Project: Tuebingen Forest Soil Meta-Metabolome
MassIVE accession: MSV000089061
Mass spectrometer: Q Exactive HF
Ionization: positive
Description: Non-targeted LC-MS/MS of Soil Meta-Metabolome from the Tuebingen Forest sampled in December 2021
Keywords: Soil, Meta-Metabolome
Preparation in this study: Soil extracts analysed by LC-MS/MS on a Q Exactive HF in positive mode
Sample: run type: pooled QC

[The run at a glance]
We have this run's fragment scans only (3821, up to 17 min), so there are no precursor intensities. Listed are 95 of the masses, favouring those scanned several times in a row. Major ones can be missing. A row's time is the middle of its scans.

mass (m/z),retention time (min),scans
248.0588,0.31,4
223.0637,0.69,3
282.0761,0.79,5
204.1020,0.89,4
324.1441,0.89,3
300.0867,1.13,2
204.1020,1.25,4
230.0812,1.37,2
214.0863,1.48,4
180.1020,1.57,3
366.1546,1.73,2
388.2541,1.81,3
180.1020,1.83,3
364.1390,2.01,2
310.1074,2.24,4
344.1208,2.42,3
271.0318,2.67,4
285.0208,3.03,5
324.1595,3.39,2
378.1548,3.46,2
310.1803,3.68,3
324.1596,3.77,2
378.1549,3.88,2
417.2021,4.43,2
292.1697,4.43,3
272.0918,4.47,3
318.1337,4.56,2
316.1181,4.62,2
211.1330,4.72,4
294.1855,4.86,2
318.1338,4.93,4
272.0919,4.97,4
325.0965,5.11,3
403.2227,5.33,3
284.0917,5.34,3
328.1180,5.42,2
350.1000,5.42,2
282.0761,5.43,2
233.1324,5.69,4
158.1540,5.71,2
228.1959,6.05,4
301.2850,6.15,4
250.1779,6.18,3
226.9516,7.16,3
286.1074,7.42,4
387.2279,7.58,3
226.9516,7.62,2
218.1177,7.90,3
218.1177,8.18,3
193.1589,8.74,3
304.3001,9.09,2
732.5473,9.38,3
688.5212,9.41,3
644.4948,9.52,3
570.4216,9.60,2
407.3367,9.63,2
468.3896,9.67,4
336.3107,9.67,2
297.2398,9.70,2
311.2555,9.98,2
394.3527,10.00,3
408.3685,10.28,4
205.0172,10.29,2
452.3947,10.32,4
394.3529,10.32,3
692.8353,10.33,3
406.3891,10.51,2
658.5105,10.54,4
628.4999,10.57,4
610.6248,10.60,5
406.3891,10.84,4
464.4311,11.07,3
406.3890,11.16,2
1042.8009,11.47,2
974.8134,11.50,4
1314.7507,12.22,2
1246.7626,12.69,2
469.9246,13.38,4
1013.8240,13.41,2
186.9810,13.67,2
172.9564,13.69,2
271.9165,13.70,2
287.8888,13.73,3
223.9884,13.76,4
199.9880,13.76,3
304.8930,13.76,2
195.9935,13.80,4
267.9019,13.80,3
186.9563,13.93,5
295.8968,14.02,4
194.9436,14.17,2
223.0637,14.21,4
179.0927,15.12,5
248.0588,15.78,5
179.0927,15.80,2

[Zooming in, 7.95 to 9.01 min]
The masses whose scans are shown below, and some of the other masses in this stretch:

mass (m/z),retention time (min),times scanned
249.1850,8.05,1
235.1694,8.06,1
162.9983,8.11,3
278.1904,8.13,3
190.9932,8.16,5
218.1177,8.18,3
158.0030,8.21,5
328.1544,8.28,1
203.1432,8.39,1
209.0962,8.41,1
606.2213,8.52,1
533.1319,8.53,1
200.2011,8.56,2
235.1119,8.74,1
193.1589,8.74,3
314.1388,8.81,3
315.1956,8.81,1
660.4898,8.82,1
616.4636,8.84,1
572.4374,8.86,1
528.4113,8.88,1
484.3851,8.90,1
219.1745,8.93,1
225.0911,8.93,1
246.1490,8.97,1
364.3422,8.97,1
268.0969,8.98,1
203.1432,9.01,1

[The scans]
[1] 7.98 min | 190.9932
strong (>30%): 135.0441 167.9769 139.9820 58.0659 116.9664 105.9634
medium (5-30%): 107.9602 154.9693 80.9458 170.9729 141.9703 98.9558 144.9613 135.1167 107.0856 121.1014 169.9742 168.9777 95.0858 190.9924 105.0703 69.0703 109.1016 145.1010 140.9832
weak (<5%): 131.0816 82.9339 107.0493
Reads as inorganic or metal-containing ion.

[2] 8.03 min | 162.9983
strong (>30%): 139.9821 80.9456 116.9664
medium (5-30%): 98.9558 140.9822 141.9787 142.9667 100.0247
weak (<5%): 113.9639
Reads as inorganic or metal-containing ion.

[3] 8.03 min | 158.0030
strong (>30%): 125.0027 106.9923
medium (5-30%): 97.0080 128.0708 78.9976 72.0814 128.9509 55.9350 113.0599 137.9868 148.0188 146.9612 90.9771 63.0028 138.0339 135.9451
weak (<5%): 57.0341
No annotation.

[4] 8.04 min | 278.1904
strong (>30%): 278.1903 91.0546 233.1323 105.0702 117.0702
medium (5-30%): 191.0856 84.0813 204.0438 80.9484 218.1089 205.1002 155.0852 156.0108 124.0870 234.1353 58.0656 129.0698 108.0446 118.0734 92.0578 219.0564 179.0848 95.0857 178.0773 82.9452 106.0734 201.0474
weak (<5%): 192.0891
Ion formula C20H24N+; adduct and structure open. Likely class: Dibenzocycloheptenes.
Peaks:
58.0656: C3H8N+
84.0813: C5H10N+
91.0546: C7H7+
95.0857: C7H11+
105.0702: C8H9+
117.0702: C9H9+
129.0698: C10H9+
155.0852: C12H11+
191.0856: C15H11+
218.1089: C17H14+•
233.1323: C18H17+
278.1903: precursor

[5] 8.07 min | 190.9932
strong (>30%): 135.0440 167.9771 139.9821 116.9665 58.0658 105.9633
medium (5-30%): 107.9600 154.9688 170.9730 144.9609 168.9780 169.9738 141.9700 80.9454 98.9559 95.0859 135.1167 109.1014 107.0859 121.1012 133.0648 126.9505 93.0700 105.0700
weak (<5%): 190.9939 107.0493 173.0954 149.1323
Reads as inorganic or metal-containing ion.

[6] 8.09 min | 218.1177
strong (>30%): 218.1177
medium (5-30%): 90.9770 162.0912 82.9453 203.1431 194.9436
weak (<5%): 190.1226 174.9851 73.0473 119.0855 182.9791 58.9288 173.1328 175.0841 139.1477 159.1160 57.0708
Precursor loses CO to 190.1226. Low-mass fragments fit 162.0912 C10H12NO+, 119.0855 C9H11+.

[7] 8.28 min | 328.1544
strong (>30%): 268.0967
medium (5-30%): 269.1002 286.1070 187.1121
Ion C19H22NO4+, likely [M+H]+ of C19H21NO4; structure open.
Peaks:
187.1121: C13H15O+
268.0967: C16H14NO3+
286.1070: C16H16NO4+
Ranked candidates for C19H21NO4 [M+H]+:
CC(C)OC(=O)c1cc2cc3c4c(c2oc1=O)CCCN4CCC3 (0.46)
CCCOC(=O)c1cc2cc3c4c(c2oc1=O)CCCN4CCC3 (in silico) (0.03)
not listed (0.51)

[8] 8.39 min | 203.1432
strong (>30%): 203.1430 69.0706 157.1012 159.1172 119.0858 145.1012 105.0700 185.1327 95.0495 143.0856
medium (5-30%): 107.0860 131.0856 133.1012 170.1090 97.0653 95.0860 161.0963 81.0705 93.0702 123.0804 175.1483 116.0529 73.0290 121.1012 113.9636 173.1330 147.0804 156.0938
Ion formula C14H19O+; adduct and structure open.
Peaks:
69.0706: C5H9+
81.0705: C6H9+
93.0702: C7H9+
95.0495: C6H7O+
95.0860: C7H11+
97.0653: C6H9O+
105.0700: C8H9+
107.0860: C8H11+
119.0858: C9H11+
121.1012: C9H13+
123.0804: C8H11O+
131.0856: C10H11+
133.1012: C10H13+
143.0856: C11H11+
145.1012: C11H13+
147.0804: C10H11O+
156.0938: C12H12+•
157.1012: C12H13+
159.1172: C12H15+
161.0963: C11H13O+
170.1090: C13H14+•
173.1330: C13H17+
175.1483: C13H19+
185.1327: C14H17+
203.1430: precursor

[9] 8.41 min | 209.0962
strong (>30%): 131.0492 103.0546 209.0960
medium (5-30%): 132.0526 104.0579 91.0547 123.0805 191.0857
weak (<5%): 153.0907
Ion C15H13O+, likely [M+H]+ of C15H12O; structure open.
Peaks:
91.0547: C7H7+
103.0546: C8H7+
131.0492: C9H7O+
191.0857: C15H11+
209.0960: precursor
Ranked candidates for C15H12O [M+H]+:
Chalcone, O=C(C=Cc1ccccc1)c1ccccc1 (0.09)
3,3-diphenylprop-1-en-1-one, O=C=CC(c1ccccc1)c1ccccc1 (0.08)
not listed (0.83)

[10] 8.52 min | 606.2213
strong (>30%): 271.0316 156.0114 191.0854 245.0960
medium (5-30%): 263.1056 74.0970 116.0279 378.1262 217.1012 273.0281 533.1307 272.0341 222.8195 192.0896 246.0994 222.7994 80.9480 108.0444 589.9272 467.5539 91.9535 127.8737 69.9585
Low-mass fragments fit 108.0444 C6H6NO+, 74.0970 C4H12N+.

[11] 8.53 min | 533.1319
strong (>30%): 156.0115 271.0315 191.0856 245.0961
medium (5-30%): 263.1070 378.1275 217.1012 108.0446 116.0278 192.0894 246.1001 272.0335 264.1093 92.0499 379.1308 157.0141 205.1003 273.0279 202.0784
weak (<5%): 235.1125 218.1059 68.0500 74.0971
Low-mass fragments fit 108.0446 C6H6NO+, 92.0499 C6H6N+.

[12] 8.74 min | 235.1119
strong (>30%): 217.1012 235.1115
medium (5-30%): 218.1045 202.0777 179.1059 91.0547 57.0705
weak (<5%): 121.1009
Ion C17H15O+, likely [M+H]+ of C17H14O; structure open.
Peaks:
91.0547: C7H7+
202.0777: C16H10+•
217.1012: C17H13+
235.1115: precursor

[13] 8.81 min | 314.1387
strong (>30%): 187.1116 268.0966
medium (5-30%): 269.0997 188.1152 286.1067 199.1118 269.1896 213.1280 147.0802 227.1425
Likely Coumarin 314, CCOC(=O)c1cc2cc3c4c(c2oc1=O)CCCN4CCC3 (C18H19NO4, [M+H]+). A better scan would help confirm this.
Peaks:
147.0802: C10H11O+
187.1116: C13H15O+
199.1118: C14H15O+
213.1280: C15H17O+
227.1425: C16H19O+
268.0966: C16H14NO3+
Ranked candidates for C18H19NO4 [M+H]+:
Coumarin 314, CCOC(=O)c1cc2cc3c4c(c2oc1=O)CCCN4CCC3 (0.88)
not listed (0.12)

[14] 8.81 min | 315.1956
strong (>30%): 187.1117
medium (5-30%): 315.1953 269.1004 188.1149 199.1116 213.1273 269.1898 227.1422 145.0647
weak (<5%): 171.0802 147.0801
CC(C)c1ccc2c(c1)C(=O)CC1C(C)(C(=O)O)CCCC21C or a close isomer (C20H26O3, [M+H]+).
Peaks:
145.0647: C10H9O+
147.0801: C10H11O+
171.0802: C12H11O+
187.1117: C13H15O+
199.1116: C14H15O+
213.1273: C15H17O+
269.1898: C19H25O+
315.1953: precursor
Ranked candidates for C20H26O3 [M+H]+:
CC(C)c1ccc2c(c1)C(=O)CC1C(C)(C(=O)O)CCCC21C (0.33)
CC(C)c1ccc2c(c1)C(=O)CC1C(C)(C)CCCC21C(=O)O (0.06)
CC(C)c1ccc2c(c1)C(=O)CC1C(C)(OC=O)CCCC21C (0.05)
CC(C)c1ccc2c(c1)CC(=O)C1C(C)(C(=O)O)CCCC21C (0.04)
CC(C)c1ccc2c(c1)C(=O)CC1(C)C(C(=O)O)CCCC21C (0.04)
not listed (0.48)

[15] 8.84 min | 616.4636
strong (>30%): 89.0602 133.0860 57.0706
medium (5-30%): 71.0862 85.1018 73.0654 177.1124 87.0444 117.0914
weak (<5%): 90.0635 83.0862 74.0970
Ion C30H66NO11+, likely [M+NH4]+ of C30H62O11; structure open.
Peaks:
57.0706: C4H9+
71.0862: C5H11+
73.0654: C4H9O+
83.0862: C6H11+
85.1018: C6H13+
87.0444: C4H7O2+
89.0602: C4H9O2+
117.0914: C6H13O2+
133.0860: C6H13O3+
177.1124: C8H17O4+
Ranked candidates for C30H62O11 [M+NH4]+:
CCCCCCCCCCOCCOCCOCCOCCOCCOCCOCCOCCOCCOCCO (0.46)
not listed (0.54)

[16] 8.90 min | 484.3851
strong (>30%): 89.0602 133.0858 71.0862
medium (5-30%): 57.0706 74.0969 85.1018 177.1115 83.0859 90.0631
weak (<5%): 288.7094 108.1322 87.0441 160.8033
Ion formula C24H54NO8+; adduct and structure open.
Peaks:
57.0706: C4H9+
71.0862: C5H11+
83.0859: C6H11+
85.1018: C6H13+
87.0441: C4H7O2+
89.0602: C4H9O2+
133.0858: C6H13O3+
177.1115: C8H17O4+

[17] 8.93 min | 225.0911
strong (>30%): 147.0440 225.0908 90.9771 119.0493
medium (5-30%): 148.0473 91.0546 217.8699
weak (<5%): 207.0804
Ion C15H13O2+, likely [M+H]+ of C15H12O2; structure open.
Peaks:
91.0546: C7H7+
119.0493: C8H7O+
147.0440: C9H7O2+
207.0804: C15H11O+
225.0908: precursor

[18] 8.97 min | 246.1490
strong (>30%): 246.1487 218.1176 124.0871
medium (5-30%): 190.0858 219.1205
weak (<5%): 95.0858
Best ion formula, uncertain: C15H20NO2+.
Peaks:
95.0858: C7H11+
190.0858: C11H12NO2+
218.1176: C13H16NO2+
246.1487: precursor

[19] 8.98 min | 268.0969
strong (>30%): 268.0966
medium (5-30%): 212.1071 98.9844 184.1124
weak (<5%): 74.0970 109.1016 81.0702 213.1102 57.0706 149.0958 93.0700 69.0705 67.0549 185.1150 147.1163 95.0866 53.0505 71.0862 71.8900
Ion formula C16H14NO3+; adduct and structure open.
Peaks:
67.0549: C5H7+
81.0702: C6H9+
93.0700: C7H9+
184.1124: C13H14N+
212.1071: C14H14NO+
268.0966: precursor

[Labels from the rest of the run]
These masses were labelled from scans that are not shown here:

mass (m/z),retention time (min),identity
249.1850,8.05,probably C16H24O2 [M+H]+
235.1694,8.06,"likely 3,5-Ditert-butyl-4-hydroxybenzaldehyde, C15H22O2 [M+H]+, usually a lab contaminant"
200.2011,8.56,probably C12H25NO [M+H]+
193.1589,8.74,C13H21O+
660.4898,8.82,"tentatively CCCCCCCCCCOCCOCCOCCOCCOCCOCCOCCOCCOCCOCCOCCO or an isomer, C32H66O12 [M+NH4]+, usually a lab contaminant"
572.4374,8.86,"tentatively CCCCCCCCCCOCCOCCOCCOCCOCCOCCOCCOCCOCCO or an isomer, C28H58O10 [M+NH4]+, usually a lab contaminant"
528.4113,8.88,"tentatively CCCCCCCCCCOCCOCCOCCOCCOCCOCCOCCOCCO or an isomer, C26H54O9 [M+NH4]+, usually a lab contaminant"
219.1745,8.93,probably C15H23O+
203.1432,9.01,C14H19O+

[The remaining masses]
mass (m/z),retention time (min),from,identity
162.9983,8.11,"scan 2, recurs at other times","probably an inorganic or metal-containing ion (perhaps background, or a peak's tail)"
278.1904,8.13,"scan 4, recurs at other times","C20H24N+ (perhaps background, or a peak's tail)"
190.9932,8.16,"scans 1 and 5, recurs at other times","probably an inorganic or metal-containing ion (perhaps background, or a peak's tail)"
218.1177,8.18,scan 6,unknown
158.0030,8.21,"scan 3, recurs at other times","unknown (perhaps background, or a peak's tail)"
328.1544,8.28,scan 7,probably C19H21NO4 [M+H]+
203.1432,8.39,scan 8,C14H19O+
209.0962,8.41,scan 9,probably C15H12O [M+H]+
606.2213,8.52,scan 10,unknown
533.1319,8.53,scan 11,unknown
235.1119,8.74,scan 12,probably C17H14O [M+H]+
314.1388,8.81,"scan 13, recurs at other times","likely Coumarin 314, C18H19NO4 [M+H]+, usually a lab contaminant (perhaps background, or a peak's tail)"
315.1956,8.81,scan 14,"CC(C)c1ccc2c(c1)C(=O)CC1C(C)(C(=O)O)CCCC21C or an isomer, C20H26O3 [M+H]+"
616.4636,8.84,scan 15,"probably C30H62O11 [M+NH4]+, in a PEG-type series, so probably a contaminant"
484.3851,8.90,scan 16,"C24H54NO8+, in a PEG-type series, so probably a contaminant"
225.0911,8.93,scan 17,probably C15H12O2 [M+H]+
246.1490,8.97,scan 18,tentatively C15H20NO2+
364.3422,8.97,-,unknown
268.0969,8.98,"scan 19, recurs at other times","C16H14NO3+ (perhaps background, or a peak's tail)"